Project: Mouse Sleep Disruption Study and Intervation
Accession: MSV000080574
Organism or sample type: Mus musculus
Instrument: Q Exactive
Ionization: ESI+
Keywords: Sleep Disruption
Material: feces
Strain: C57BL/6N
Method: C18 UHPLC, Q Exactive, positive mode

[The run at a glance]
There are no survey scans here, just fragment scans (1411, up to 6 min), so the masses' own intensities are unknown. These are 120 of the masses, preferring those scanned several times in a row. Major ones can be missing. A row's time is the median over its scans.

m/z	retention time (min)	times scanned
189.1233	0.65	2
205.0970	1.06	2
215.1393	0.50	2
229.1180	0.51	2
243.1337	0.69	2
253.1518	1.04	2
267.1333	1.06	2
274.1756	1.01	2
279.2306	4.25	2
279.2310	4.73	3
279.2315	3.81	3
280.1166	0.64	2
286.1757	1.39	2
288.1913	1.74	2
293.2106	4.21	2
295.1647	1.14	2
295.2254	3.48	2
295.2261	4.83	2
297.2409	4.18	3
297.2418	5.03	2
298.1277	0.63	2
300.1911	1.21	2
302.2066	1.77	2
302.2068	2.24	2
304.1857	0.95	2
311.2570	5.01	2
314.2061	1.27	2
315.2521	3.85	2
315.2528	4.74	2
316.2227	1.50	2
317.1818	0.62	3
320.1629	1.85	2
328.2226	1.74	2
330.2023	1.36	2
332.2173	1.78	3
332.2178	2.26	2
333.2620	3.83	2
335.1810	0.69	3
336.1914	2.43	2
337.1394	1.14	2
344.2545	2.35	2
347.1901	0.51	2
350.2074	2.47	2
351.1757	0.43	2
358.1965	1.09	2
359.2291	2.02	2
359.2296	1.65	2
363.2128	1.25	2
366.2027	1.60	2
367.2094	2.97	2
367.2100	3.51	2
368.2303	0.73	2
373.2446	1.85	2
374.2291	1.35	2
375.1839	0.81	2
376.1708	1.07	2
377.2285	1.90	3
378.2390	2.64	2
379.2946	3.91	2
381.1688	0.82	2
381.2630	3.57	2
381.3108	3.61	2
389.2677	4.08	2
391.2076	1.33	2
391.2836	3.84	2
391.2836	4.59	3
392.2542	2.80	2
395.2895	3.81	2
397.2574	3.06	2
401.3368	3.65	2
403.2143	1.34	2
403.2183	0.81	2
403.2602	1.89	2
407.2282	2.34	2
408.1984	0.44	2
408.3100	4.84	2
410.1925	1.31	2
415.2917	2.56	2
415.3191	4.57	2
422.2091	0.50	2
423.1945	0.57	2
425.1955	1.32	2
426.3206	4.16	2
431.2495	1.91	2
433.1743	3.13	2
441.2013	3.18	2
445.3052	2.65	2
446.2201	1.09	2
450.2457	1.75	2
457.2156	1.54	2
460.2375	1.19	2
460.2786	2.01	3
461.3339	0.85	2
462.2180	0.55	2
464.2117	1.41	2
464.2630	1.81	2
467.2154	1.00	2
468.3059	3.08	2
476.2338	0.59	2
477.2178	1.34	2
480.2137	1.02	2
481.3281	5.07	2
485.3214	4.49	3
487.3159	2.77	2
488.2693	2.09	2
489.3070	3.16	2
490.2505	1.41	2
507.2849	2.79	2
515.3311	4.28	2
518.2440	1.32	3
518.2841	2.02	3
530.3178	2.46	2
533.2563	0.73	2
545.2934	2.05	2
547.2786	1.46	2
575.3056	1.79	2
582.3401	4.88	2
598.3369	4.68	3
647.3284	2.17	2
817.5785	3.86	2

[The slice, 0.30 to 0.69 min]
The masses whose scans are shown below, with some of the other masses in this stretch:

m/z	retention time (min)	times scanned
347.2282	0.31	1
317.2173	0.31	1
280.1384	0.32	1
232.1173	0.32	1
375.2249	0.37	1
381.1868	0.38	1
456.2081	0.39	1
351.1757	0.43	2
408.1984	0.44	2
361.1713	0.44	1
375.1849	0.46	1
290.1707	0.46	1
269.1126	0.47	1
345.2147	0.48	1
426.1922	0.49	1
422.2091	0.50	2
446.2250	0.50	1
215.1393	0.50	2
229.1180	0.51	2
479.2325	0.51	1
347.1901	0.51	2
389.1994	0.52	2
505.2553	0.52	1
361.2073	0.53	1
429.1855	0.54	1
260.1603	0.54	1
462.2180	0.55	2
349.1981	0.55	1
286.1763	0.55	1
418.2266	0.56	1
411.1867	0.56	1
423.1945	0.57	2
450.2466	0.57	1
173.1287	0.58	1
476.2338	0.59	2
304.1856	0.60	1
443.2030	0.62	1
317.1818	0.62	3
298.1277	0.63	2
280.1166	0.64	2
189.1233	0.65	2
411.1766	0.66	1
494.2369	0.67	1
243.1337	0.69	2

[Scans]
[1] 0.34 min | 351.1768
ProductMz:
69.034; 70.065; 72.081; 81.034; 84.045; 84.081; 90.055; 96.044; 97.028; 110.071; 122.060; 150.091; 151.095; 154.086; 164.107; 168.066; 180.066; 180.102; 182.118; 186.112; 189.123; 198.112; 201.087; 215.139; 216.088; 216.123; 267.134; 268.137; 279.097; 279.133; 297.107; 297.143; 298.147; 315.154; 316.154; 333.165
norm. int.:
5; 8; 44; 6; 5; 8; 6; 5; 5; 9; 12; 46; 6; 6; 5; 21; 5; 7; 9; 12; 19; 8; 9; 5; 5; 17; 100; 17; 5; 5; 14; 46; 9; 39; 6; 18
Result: C14H27N2O8+; most likely C14H26N2O8 as [M+H]+. No structure assigned. (p = 0.88).
Annotated peaks:
- 333.165: C14H25N2O7+
- 315.154: C14H23N2O6+
- 297.143: C14H21N2O5+
- 279.133: C14H19N2O4+
- 267.134: C13H19N2O4+
- 216.123: C10H18NO4+
- 216.088: C9H14NO5+
- 215.139: C10H19N2O3+
- 201.087: C8H13N2O4+
- 198.112: C10H16NO3+
- 189.123: C8H17N2O3+
- 186.112: C9H16NO3+
- 182.118: C10H16NO2+
- 180.102: C10H14NO2+
- 180.066: C9H10NO3+
- 168.066: C8H10NO3+
- 164.107: C10H14NO+
- 154.086: C8H12NO2+
- 150.091: C9H12NO+
- 122.060: C7H8NO+
- 97.028: C5H5O2+
- 96.044: C5H6NO+
- 90.055: C3H8NO2+
- 84.081: C5H10N+
- 84.045: C4H6NO+
- 81.034: C5H5O+
- 72.081: C4H10N+
- 70.065: C4H8N+
- 69.034: C4H5O+

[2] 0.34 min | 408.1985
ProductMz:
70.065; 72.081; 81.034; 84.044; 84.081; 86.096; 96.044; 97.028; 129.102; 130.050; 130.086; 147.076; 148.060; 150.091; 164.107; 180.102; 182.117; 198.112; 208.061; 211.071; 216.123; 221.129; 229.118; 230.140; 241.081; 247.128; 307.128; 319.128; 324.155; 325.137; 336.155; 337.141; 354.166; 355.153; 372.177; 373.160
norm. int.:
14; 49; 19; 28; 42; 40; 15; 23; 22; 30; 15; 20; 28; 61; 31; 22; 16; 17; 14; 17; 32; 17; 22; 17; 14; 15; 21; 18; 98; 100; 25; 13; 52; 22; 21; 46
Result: Tentative composition C16H30N3O9+. The call may need more than this one scan. (p = 0.53).
Annotated peaks:
- 373.160: C16H25N2O8+
- 372.177: C16H26N3O7+
- 355.153: C16H23N2O7+
- 354.166: C16H24N3O6+
- 337.141: C16H21N2O6+
- 336.155: C16H22N3O5+
- 324.155: C15H22N3O5+
- 319.128: C16H19N2O5+
- 307.128: C15H19N2O5+
- 247.128: C10H19N2O5+
- 230.140: C11H20NO4+
- 229.118: C10H17N2O4+
- 221.129: C12H17N2O2+
- 216.123: C10H18NO4+
- 211.071: C9H11N2O4+
- 208.061: C10H10NO4+
- 198.112: C10H16NO3+
- 182.117: C10H16NO2+
- 180.102: C10H14NO2+
- 164.107: C10H14NO+
- 150.091: C9H12NO+
- 148.060: C5H10NO4+
- 147.076: C5H11N2O3+
- 130.086: C6H12NO2+
- 130.050: C5H8NO3+
- 97.028: C5H5O2+
- 96.044: C5H6NO+
- 86.096: C5H12N+
- 84.081: C5H10N+
- 84.044: C4H6NO+
- 81.034: C5H5O+
- 72.081: C4H10N+
- 70.065: C4H8N+

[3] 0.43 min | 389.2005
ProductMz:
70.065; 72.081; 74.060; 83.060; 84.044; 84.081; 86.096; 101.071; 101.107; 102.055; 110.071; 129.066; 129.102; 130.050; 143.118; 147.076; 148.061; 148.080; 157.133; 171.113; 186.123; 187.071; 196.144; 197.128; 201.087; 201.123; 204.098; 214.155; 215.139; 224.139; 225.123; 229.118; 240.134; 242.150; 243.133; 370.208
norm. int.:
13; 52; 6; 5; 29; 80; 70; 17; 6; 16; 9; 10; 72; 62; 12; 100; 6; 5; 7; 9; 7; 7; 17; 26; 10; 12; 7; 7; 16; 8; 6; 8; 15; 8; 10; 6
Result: [M+H]+ of C16H28N4O7; a weak lead is Gln-Leu-Glu, CC(C)CC(NC(=O)C(N)CCC(N)=O)C(=O)NC(CCC(=O)O)C(=O)O or something close to it. A better scan would help confirm this. (p = 0.51).
Annotated peaks:
- 243.133: C11H19N2O4+
- 242.150: C11H20N3O3+
- 240.134: C11H18N3O3+
- 229.118: C10H17N2O4+
- 225.123: C11H17N2O3+
- 224.139: C11H18N3O2+
- 215.139: C10H19N2O3+
- 214.155: C10H20N3O2+
- 204.098: C7H14N3O4+
- 201.123: C9H17N2O3+
- 201.087: C8H13N2O4+
- 197.128: C10H17N2O2+
- 196.144: C10H18N3O+
- 187.071: C7H11N2O4+
- 186.123: C8H16N3O2+
- 171.113: C8H15N2O2+
- 157.133: C8H17N2O+
- 148.061: C5H10NO4+
- 147.076: C5H11N2O3+
- 143.118: C7H15N2O+
- 130.050: C5H8NO3+
- 129.066: C5H9N2O2+
- 110.071: C5H8N3+
- 102.055: C4H8NO2+
- 101.107: C5H13N2+
- 101.071: C4H9N2O+
- 86.096: C5H12N+
- 84.081: C5H10N+
- 84.044: C4H6NO+
- 83.060: C4H7N2+
- 74.060: C3H8NO+
- 72.081: C4H10N+
- 70.065: C4H8N+
Possible structures for C16H28N4O7 [M+H]+ (probability):
- Gln-Leu-Glu, CC(C)CC(NC(=O)C(N)CCC(N)=O)C(=O)NC(CCC(=O)O)C(=O)O 33%
- Gln-Ile-Glu, CCC(C)C(NC(=O)C(N)CCC(N)=O)C(=O)NC(CCC(=O)O)C(=O)O 3%
- something else 64%

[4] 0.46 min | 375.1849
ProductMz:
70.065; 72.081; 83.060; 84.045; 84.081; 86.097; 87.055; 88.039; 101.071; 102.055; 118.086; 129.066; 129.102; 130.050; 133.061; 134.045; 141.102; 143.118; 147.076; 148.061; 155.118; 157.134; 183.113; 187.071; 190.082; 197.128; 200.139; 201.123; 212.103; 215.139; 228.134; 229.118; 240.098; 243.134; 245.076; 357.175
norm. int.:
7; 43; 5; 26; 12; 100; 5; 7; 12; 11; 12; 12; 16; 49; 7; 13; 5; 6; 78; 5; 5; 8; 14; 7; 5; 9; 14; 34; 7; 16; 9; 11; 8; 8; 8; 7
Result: [M+H]+ of C15H26N4O7; a weak lead is Leu-Asp-Gln, CC(C)CC(N)C(=O)NC(CC(=O)O)C(=O)NC(CCC(N)=O)C(=O)O or something close to it. (p = 0.52). Likely class: Polypeptides.
Annotated peaks:
- 357.175: C15H25N4O6+
- 245.076: C9H13N2O6+
- 243.134: C11H19N2O4+
- 240.098: C10H14N3O4+
- 229.118: C10H17N2O4+
- 228.134: C10H18N3O3+
- 215.139: C10H19N2O3+
- 212.103: C9H14N3O3+
- 201.123: C9H17N2O3+
- 200.139: C9H18N3O2+
- 197.128: C10H17N2O2+
- 190.082: C6H12N3O4+
- 187.071: C7H11N2O4+
- 183.113: C9H15N2O2+
- 157.134: C8H17N2O+
- 155.118: C8H15N2O+
- 148.061: C5H10NO4+
- 147.076: C5H11N2O3+
- 143.118: C7H15N2O+
- 141.102: C7H13N2O+
- 134.045: C4H8NO4+
- 133.061: C4H9N2O3+
- 130.050: C5H8NO3+
- 129.066: C5H9N2O2+
- 118.086: C5H12NO2+
- 102.055: C4H8NO2+
- 101.071: C4H9N2O+
- 88.039: C3H6NO2+
- 87.055: C3H7N2O+
- 86.097: C5H12N+
- 84.081: C5H10N+
- 84.045: C4H6NO+
- 83.060: C4H7N2+
- 72.081: C4H10N+
- 70.065: C4H8N+
Possible structures for C15H26N4O7 [M+H]+ (probability):
- Leu-Asp-Gln, CC(C)CC(N)C(=O)NC(CC(=O)O)C(=O)NC(CCC(N)=O)C(=O)O 16%
- something else 84%

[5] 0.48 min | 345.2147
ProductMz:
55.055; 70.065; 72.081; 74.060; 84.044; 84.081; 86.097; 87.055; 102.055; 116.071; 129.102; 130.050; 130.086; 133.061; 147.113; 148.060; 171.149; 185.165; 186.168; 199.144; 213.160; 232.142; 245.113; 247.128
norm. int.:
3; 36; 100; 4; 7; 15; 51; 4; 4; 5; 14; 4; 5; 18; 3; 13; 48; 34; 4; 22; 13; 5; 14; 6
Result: C15H29N4O5+; most likely C15H28N4O5 as [M+H]+. No structure assigned. (p = 0.75).
Annotated peaks:
- 247.128: C10H19N2O5+
- 245.113: C10H17N2O5+
- 213.160: C11H21N2O2+
- 199.144: C10H19N2O2+
- 185.165: C10H21N2O+
- 171.149: C9H19N2O+
- 148.060: C5H10NO4+
- 133.061: C4H9N2O3+
- 130.086: C6H12NO2+
- 130.050: C5H8NO3+
- 116.071: C5H10NO2+
- 86.097: C5H12N+
- 84.081: C5H10N+
- 84.044: C4H6NO+
- 74.060: C3H8NO+
- 72.081: C4H10N+
- 70.065: C4H8N+

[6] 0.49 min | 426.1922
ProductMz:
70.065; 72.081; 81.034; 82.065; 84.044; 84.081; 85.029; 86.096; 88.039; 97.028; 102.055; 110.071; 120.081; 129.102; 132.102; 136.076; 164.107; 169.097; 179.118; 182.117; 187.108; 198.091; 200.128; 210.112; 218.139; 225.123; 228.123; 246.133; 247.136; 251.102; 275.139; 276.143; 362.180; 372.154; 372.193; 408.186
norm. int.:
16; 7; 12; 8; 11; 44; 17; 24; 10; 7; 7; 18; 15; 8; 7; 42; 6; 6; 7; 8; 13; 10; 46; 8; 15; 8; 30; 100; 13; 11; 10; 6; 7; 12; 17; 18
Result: Low-mass fragments fit 102.055 C4H8NO2+, 88.039 C3H6NO2+, 86.096 C5H12N+, 85.029 C4H5O2+, 84.081 C5H10N+, 84.044 C4H6NO+, 82.065 C5H8N+, 72.081 C4H10N+, 70.065 C4H8N+. Often a marker: 86.096 (leucine or isoleucine immonium), 84.081 (lysine or pipecolate immonium), 70.065 (proline immonium); isomers are possible.

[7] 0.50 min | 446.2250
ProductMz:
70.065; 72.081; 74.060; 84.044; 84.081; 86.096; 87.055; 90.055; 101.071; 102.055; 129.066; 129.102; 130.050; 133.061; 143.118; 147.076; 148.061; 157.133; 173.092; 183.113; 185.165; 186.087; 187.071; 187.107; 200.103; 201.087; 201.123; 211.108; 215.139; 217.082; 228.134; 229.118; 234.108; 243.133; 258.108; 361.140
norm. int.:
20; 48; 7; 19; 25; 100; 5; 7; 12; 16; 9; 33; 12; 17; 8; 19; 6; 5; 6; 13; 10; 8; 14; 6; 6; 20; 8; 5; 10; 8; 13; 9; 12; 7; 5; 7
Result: C18H32N5O8+; most likely C18H31N5O8 as [M+H]+. No structure assigned. A better scan would help confirm this. (p = 0.72).
Annotated peaks:
- 258.108: C10H16N3O5+
- 243.133: C11H19N2O4+
- 234.108: C8H16N3O5+
- 229.118: C10H17N2O4+
- 228.134: C10H18N3O3+
- 217.082: C8H13N2O5+
- 215.139: C10H19N2O3+
- 211.108: C10H15N2O3+
- 201.123: C9H17N2O3+
- 201.087: C8H13N2O4+
- 200.103: C8H14N3O3+
- 187.107: C8H15N2O3+
- 187.071: C7H11N2O4+
- 186.087: C7H12N3O3+
- 185.165: C10H21N2O+
- 183.113: C9H15N2O2+
- 173.092: C7H13N2O3+
- 157.133: C8H17N2O+
- 147.076: C5H11N2O3+
- 143.118: C7H15N2O+
- 133.061: C4H9N2O3+
- 130.050: C5H8NO3+
- 129.066: C5H9N2O2+
- 102.055: C4H8NO2+
- 101.071: C4H9N2O+
- 90.055: C3H8NO2+
- 87.055: C3H7N2O+
- 86.096: C5H12N+
- 84.081: C5H10N+
- 84.044: C4H6NO+
- 74.060: C3H8NO+
- 72.081: C4H10N+
- 70.065: C4H8N+

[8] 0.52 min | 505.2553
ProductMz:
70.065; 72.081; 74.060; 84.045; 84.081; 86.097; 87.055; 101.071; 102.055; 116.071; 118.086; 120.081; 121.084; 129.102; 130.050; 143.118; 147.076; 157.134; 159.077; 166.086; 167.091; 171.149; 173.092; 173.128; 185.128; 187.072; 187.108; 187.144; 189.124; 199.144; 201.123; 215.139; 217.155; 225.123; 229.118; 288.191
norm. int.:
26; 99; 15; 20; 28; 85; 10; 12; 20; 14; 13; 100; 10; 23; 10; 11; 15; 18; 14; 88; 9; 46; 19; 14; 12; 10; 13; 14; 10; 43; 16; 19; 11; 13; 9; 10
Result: Low-mass fragments fit 130.050 C5H8NO3+, 118.086 C5H12NO2+, 116.071 C5H10NO2+, 102.055 C4H8NO2+, 101.071 C4H9N2O+, 87.055 C3H7N2O+, 86.097 C5H12N+, 84.081 C5H10N+, 84.045 C4H6NO+, 74.060 C3H8NO+, 72.081 C4H10N+, 70.065 C4H8N+. Often a marker: 86.097 (leucine or isoleucine immonium), 84.081 (lysine or pipecolate immonium), 84.045 (glutamate or glutamine fragment); isomers are possible.

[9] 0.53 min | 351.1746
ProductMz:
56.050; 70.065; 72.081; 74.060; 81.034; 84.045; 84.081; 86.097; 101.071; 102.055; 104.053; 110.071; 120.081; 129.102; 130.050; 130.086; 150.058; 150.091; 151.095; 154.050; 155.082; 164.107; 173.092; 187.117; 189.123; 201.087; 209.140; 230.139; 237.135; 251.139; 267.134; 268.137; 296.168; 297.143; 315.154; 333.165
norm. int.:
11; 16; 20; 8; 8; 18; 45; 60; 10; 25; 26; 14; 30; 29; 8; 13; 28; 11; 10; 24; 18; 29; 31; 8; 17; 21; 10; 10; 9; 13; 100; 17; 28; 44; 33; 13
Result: C14H27N2O8+; most likely C14H26N2O8 as [M+H]+. No structure assigned. A better scan would help confirm this. (p = 0.82).
Annotated peaks:
- 333.165: C14H25N2O7+
- 315.154: C14H23N2O6+
- 297.143: C14H21N2O5+
- 296.168: C12H26NO7+
- 267.134: C13H19N2O4+
- 251.139: C13H19N2O3+
- 237.135: C10H21O6+
- 230.139: C11H20NO4+
- 201.087: C8H13N2O4+
- 189.123: C8H17N2O3+
- 173.092: C7H13N2O3+
- 164.107: C10H14NO+
- 155.082: C7H11N2O2+
- 154.050: C7H8NO3+
- 150.091: C9H12NO+
- 130.086: C6H12NO2+
- 130.050: C5H8NO3+
- 102.055: C4H8NO2+
- 101.071: C4H9N2O+
- 86.097: C5H12N+
- 84.081: C5H10N+
- 84.045: C4H6NO+
- 81.034: C5H5O+
- 74.060: C3H8NO+
- 72.081: C4H10N+
- 70.065: C4H8N+
- 56.050: C3H6N+

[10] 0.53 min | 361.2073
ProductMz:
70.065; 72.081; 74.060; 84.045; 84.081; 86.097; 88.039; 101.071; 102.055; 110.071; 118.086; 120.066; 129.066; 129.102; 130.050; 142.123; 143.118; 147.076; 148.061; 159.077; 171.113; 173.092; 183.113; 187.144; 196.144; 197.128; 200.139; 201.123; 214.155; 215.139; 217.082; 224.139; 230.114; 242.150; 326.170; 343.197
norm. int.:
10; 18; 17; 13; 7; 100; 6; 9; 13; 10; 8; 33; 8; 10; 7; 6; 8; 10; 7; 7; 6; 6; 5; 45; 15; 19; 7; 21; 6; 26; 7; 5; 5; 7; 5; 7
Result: [M+H]+ of C15H28N4O6; a weak lead is Leu-Gln-Thr, CC(C)CC(N)C(=O)NC(CCC(N)=O)C(=O)NC(C(=O)O)C(C)O or something close to it. (p = 0.52).
Annotated peaks:
- 343.197: C15H27N4O5+
- 326.170: C15H24N3O5+
- 242.150: C11H20N3O3+
- 230.114: C9H16N3O4+
- 224.139: C11H18N3O2+
- 217.082: C8H13N2O5+
- 215.139: C10H19N2O3+
- 214.155: C10H20N3O2+
- 201.123: C9H17N2O3+
- 200.139: C9H18N3O2+
- 197.128: C10H17N2O2+
- 196.144: C10H18N3O+
- 187.144: C9H19N2O2+
- 183.113: C9H15N2O2+
- 173.092: C7H13N2O3+
- 171.113: C8H15N2O2+
- 159.077: C6H11N2O3+
- 148.061: C5H10NO4+
- 147.076: C5H11N2O3+
- 143.118: C7H15N2O+
- 142.123: C8H16NO+
- 130.050: C5H8NO3+
- 129.066: C5H9N2O2+
- 118.086: C5H12NO2+
- 110.071: C5H8N3+
- 102.055: C4H8NO2+
- 101.071: C4H9N2O+
- 88.039: C3H6NO2+
- 86.097: C5H12N+
- 84.081: C5H10N+
- 84.045: C4H6NO+
- 74.060: C3H8NO+
- 72.081: C4H10N+
- 70.065: C4H8N+
Possible structures for C15H28N4O6 [M+H]+ (probability):
- Leu-Gln-Thr, CC(C)CC(N)C(=O)NC(CCC(N)=O)C(=O)NC(C(=O)O)C(C)O 33%
- Leu-Thr-Gln, CC(C)CC(N)C(=O)NC(C(=O)NC(CCC(N)=O)C(=O)O)C(C)O 5%
- Ile-Gln-Thr, CCC(C)C(N)C(=O)NC(CCC(N)=O)C(=O)NC(C(=O)O)C(C)O 5%
- something else 57%

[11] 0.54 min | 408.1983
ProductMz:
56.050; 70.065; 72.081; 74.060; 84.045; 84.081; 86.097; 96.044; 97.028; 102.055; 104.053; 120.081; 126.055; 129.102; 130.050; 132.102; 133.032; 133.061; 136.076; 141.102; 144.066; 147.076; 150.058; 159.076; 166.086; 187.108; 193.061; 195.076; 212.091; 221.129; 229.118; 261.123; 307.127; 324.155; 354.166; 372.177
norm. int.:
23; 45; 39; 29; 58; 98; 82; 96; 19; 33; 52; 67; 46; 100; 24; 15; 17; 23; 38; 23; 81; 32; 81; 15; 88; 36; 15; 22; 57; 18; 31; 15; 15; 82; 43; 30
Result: Tentative composition C16H30N3O9+. A better scan would help confirm this. (p = 0.69).
Annotated peaks:
- 372.177: C16H26N3O7+
- 354.166: C16H24N3O6+
- 324.155: C15H22N3O5+
- 261.123: C14H17N2O3+
- 229.118: C10H17N2O4+
- 221.129: C12H17N2O2+
- 212.091: C10H14NO4+
- 195.076: C9H11N2O3+
- 193.061: C9H9N2O3+
- 187.108: C8H15N2O3+
- 166.086: C9H12NO2+
- 159.076: C6H11N2O3+
- 147.076: C5H11N2O3+
- 144.066: C6H10NO3+
- 141.102: C7H13N2O+
- 136.076: C8H10NO+
- 133.061: C4H9N2O3+
- 132.102: C6H14NO2+
- 130.050: C5H8NO3+
- 126.055: C6H8NO2+
- 102.055: C4H8NO2+
- 97.028: C5H5O2+
- 96.044: C5H6NO+
- 86.097: C5H12N+
- 84.081: C5H10N+
- 84.045: C4H6NO+
- 74.060: C3H8NO+
- 72.081: C4H10N+
- 70.065: C4H8N+
- 56.050: C3H6N+

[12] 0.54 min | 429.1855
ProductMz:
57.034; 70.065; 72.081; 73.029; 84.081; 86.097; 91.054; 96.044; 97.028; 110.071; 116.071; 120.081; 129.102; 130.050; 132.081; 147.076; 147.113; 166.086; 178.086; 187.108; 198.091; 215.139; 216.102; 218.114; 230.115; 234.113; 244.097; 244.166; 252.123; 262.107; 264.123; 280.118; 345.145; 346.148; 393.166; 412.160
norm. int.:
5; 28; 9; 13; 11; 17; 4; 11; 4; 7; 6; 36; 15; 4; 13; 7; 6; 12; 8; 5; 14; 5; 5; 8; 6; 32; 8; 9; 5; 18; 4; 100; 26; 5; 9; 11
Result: Neutral losses: NH3 to 412.160. Tentative formulas, best first: C19H29N2O9+ 0.73; C23H29N2O4S+ 0.10. Assuming C19H29N2O9+: peaks explained: 412.160 C19H26NO9+, 393.166 C19H25N2O7+, 345.145 C18H21N2O5+, 280.118 C14H18NO5+, 264.123 C14H18NO4+, 262.107 C14H16NO4+, 252.123 C13H18NO4+, 234.113 C13H16NO3+, 216.102 C13H14NO2+, 215.139 C10H19N2O3+, 198.091 C13H12NO+, 187.108 C8H15N2O3+, 178.086 C10H12NO2+, 166.086 C9H12NO2+, 147.113 C6H15N2O2+, 147.076 C5H11N2O3+, 132.081 C9H10N+, 130.050 C5H8NO3+, 116.071 C5H10NO2+, 97.028 C5H5O2+, 96.044 C5H6NO+, 91.054 C7H7+, 86.097 C5H12N+, 84.081 C5H10N+, 73.029 C3H5O2+, 72.081 C4H10N+, 70.065 C4H8N+, 57.034 C3H5O+.

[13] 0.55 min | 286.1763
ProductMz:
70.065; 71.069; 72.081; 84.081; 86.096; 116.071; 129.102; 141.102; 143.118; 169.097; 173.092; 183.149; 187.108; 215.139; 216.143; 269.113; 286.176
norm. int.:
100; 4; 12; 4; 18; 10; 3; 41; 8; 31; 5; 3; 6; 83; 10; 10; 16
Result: [M+H]+ of C13H23N3O4; a weak lead is Ala-Pro-Val, CC(N)C(=O)N1CCCC1C(=O)NC(C(=O)O)C(C)C or something close to it. (p = 0.63).
Annotated peaks:
- 286.176: precursor
- 215.139: C10H19N2O3+
- 187.108: C8H15N2O3+
- 173.092: C7H13N2O3+
- 169.097: C8H13N2O2+
- 143.118: C7H15N2O+
- 141.102: C7H13N2O+
- 116.071: C5H10NO2+
- 86.096: C5H12N+
- 84.081: C5H10N+
- 72.081: C4H10N+
- 70.065: C4H8N+

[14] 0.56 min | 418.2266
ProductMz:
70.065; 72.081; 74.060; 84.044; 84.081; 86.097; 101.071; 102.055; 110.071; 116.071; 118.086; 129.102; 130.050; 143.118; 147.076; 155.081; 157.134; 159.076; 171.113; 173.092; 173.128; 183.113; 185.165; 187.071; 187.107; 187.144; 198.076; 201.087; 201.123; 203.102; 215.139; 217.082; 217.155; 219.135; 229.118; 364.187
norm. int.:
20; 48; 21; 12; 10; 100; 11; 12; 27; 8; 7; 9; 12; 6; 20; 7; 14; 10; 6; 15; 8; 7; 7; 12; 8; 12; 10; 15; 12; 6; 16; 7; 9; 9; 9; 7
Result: Tentative composition C17H32N5O7+. A better scan would help confirm this. (p = 0.73).
Annotated peaks:
- 229.118: C10H17N2O4+
- 219.135: C9H19N2O4+
- 217.155: C10H21N2O3+
- 217.082: C8H13N2O5+
- 215.139: C10H19N2O3+
- 203.102: C8H15N2O4+
- 201.123: C9H17N2O3+
- 201.087: C8H13N2O4+
- 187.144: C9H19N2O2+
- 187.107: C8H15N2O3+
- 187.071: C7H11N2O4+
- 185.165: C10H21N2O+
- 183.113: C9H15N2O2+
- 173.128: C8H17N2O2+
- 173.092: C7H13N2O3+
- 171.113: C8H15N2O2+
- 159.076: C6H11N2O3+
- 157.134: C8H17N2O+
- 155.081: C7H11N2O2+
- 147.076: C5H11N2O3+
- 143.118: C7H15N2O+
- 130.050: C5H8NO3+
- 118.086: C5H12NO2+
- 116.071: C5H10NO2+
- 110.071: C5H8N3+
- 102.055: C4H8NO2+
- 101.071: C4H9N2O+
- 86.097: C5H12N+
- 84.081: C5H10N+
- 84.044: C4H6NO+
- 74.060: C3H8NO+
- 72.081: C4H10N+
- 70.065: C4H8N+

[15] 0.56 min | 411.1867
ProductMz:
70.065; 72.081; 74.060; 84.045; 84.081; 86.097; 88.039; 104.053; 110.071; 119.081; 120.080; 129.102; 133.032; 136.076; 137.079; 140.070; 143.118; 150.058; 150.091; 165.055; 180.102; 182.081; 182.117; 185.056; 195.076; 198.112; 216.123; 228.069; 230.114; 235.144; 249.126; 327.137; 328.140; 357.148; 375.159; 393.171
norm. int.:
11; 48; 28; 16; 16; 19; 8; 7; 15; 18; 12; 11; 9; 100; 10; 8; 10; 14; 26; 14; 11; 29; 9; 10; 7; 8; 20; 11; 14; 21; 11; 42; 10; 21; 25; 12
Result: Low-mass fragments fit 88.039 C3H6NO2+, 86.097 C5H12N+, 84.081 C5H10N+, 84.045 C4H6NO+, 74.060 C3H8NO+, 72.081 C4H10N+, 70.065 C4H8N+. Often a marker: 86.097 (leucine or isoleucine immonium), 84.081 (lysine or pipecolate immonium), 84.045 (glutamate or glutamine fragment); isomers are possible.

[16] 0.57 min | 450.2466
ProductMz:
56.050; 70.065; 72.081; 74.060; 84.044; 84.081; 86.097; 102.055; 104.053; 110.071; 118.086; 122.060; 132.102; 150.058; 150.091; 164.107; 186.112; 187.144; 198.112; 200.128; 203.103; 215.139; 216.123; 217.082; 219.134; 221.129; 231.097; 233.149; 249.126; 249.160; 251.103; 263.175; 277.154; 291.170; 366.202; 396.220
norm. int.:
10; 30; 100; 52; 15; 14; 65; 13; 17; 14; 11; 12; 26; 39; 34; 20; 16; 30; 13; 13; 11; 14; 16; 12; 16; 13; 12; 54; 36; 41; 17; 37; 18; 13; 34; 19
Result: Low-mass fragments fit 118.086 C5H12NO2+, 102.055 C4H8NO2+, 86.097 C5H12N+, 84.081 C5H10N+, 84.044 C4H6NO+, 74.060 C3H8NO+, 72.081 C4H10N+, 70.065 C4H8N+, 56.050 C3H6N+. Often a marker: 86.097 (leucine or isoleucine immonium), 70.065 (proline immonium); isomers are possible.

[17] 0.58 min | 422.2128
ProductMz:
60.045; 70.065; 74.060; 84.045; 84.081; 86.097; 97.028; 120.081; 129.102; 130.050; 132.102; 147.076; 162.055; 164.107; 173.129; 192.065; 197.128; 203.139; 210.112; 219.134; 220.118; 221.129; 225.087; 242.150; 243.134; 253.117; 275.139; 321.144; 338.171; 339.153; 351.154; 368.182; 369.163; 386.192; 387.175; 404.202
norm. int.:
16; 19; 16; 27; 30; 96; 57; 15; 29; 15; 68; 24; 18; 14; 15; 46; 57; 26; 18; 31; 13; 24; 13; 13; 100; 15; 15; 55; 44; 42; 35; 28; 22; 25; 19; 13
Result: Tentative composition C17H32N3O9+. The call may need more than this one scan. (p = 0.61).
Annotated peaks:
- 404.202: C17H30N3O8+
- 387.175: C17H27N2O8+
- 386.192: C17H28N3O7+
- 369.163: C17H25N2O7+
- 368.182: C17H26N3O6+
- 351.154: C17H23N2O6+
- 339.153: C16H23N2O6+
- 338.171: C16H24N3O5+
- 321.144: C16H21N2O5+
- 275.139: C15H19N2O3+
- 243.134: C11H19N2O4+
- 242.150: C11H20N3O3+
- 225.087: C10H13N2O4+
- 221.129: C12H17N2O2+
- 220.118: C9H18NO5+
- 219.134: C9H19N2O4+
- 210.112: C11H16NO3+
- 203.139: C9H19N2O3+
- 197.128: C10H17N2O2+
- 192.065: C10H10NO3+
- 173.129: C8H17N2O2+
- 164.107: C10H14NO+
- 162.055: C9H8NO2+
- 147.076: C5H11N2O3+
- 132.102: C6H14NO2+
- 130.050: C5H8NO3+
- 97.028: C5H5O2+
- 86.097: C5H12N+
- 84.081: C5H10N+
- 84.045: C4H6NO+
- 74.060: C3H8NO+
- 70.065: C4H8N+
- 60.045: C2H6NO+

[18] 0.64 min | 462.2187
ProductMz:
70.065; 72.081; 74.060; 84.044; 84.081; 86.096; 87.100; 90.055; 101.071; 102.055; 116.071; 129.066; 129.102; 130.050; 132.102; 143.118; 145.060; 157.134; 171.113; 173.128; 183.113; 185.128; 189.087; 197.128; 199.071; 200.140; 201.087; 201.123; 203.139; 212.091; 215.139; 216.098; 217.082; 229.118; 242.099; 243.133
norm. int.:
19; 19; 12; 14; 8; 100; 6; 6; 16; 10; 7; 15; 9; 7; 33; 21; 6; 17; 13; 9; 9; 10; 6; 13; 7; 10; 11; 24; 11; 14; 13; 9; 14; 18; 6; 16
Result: Tentative composition C18H32N5O9+. A better scan would help confirm this. (p = 0.58).
Annotated peaks:
- 243.133: C11H19N2O4+
- 242.099: C6H16N3O7+
- 229.118: C10H17N2O4+
- 217.082: C8H13N2O5+
- 216.098: C8H14N3O4+
- 215.139: C10H19N2O3+
- 212.091: C10H14NO4+
- 203.139: C9H19N2O3+
- 201.123: C9H17N2O3+
- 201.087: C8H13N2O4+
- 200.140: C9H18N3O2+
- 199.071: C8H11N2O4+
- 197.128: C10H17N2O2+
- 189.087: C7H13N2O4+
- 185.128: C9H17N2O2+
- 183.113: C9H15N2O2+
- 173.128: C8H17N2O2+
- 171.113: C8H15N2O2+
- 157.134: C8H17N2O+
- 145.060: C5H9N2O3+
- 143.118: C7H15N2O+
- 132.102: C6H14NO2+
- 130.050: C5H8NO3+
- 129.066: C5H9N2O2+
- 116.071: C5H10NO2+
- 102.055: C4H8NO2+
- 101.071: C4H9N2O+
- 90.055: C3H8NO2+
- 86.096: C5H12N+
- 84.081: C5H10N+
- 84.044: C4H6NO+
- 74.060: C3H8NO+
- 72.081: C4H10N+
- 70.065: C4H8N+

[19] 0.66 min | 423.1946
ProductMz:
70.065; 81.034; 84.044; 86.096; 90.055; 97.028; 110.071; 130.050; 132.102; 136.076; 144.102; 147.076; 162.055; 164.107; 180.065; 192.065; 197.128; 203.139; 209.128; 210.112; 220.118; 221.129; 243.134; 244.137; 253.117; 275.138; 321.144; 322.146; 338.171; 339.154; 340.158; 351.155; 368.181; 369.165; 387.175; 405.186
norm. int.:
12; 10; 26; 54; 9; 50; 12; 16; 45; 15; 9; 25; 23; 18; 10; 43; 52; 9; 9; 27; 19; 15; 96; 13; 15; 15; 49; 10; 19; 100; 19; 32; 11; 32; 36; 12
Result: C17H31N2O10+; most likely C17H30N2O10 as [M+H]+. No structure assigned. (p = 0.89). Likely class: Carboxylic acids and derivatives.
Annotated peaks:
- 405.186: C17H29N2O9+
- 387.175: C17H27N2O8+
- 369.165: C17H25N2O7+
- 351.155: C17H23N2O6+
- 339.154: C16H23N2O6+
- 321.144: C16H21N2O5+
- 275.138: C15H19N2O3+
- 243.134: C11H19N2O4+
- 221.129: C12H17N2O2+
- 220.118: C9H18NO5+
- 210.112: C11H16NO3+
- 209.128: C11H17N2O2+
- 203.139: C9H19N2O3+
- 197.128: C10H17N2O2+
- 192.065: C10H10NO3+
- 180.065: C9H10NO3+
- 164.107: C10H14NO+
- 162.055: C9H8NO2+
- 147.076: C5H11N2O3+
- 144.102: C7H14NO2+
- 136.076: C8H10NO+
- 132.102: C6H14NO2+
- 130.050: C5H8NO3+
- 97.028: C5H5O2+
- 90.055: C3H8NO2+
- 86.096: C5H12N+
- 84.044: C4H6NO+
- 81.034: C5H5O+
- 70.065: C4H8N+
Possible structures for C17H30N2O10 [M+H]+ (probability):
- CC(C)CC(NC(=O)C(CCC(=O)O)NCC(=O)C(O)C(O)C(O)CO)C(=O)O (in silico) 6%
- N-Fructosyl isoleucylglutamate, CCC(C)C(NCC1(O)OCC(O)C(O)C1O)C(=O)NC(CCC(=O)O)C(=O)O 5%
- something else 89%

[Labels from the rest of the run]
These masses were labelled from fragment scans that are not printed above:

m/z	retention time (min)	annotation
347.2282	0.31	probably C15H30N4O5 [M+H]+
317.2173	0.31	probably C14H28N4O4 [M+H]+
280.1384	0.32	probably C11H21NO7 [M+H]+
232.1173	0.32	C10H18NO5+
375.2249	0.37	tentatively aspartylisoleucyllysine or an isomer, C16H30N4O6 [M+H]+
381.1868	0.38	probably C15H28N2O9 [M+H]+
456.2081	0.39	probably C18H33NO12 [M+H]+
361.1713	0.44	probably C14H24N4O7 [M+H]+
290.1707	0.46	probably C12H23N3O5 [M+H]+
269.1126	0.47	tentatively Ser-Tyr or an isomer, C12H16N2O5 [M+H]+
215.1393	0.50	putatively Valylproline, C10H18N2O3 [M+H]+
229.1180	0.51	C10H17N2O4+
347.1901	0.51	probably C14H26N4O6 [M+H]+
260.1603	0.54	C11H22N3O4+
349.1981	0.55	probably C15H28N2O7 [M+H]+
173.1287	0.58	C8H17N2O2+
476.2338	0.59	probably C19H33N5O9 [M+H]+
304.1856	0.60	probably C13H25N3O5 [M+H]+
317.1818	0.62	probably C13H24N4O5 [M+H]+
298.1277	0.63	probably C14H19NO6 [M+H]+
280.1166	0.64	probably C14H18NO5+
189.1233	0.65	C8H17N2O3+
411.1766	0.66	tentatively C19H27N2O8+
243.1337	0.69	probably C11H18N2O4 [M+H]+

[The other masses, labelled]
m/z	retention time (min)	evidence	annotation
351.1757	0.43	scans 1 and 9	probably C14H26N2O8 [M+H]+
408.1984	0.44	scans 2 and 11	tentatively C16H30N3O9+
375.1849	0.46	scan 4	tentatively Leu-Asp-Gln or an isomer, C15H26N4O7 [M+H]+
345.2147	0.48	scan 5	probably C15H28N4O5 [M+H]+
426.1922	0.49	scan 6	unknown
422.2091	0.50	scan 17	tentatively C17H32N3O9+
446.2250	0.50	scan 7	probably C18H31N5O8 [M+H]+
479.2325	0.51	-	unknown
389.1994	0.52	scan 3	tentatively Gln-Leu-Glu or an isomer, C16H28N4O7 [M+H]+
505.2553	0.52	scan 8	unknown
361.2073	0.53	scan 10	tentatively Leu-Gln-Thr or an isomer, C15H28N4O6 [M+H]+
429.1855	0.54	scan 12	unknown
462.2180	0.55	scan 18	tentatively C18H32N5O9+
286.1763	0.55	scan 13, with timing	tentatively Ala-Pro-Val or an isomer, C13H23N3O4 [M+H]+, though it may just be [M+H-H2O]+ of the molecule that gives 304.1856 (C13H25N3O5)
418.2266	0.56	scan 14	tentatively C17H32N5O7+
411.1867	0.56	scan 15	unknown
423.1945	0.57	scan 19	probably C17H30N2O10 [M+H]+
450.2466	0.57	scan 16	unknown
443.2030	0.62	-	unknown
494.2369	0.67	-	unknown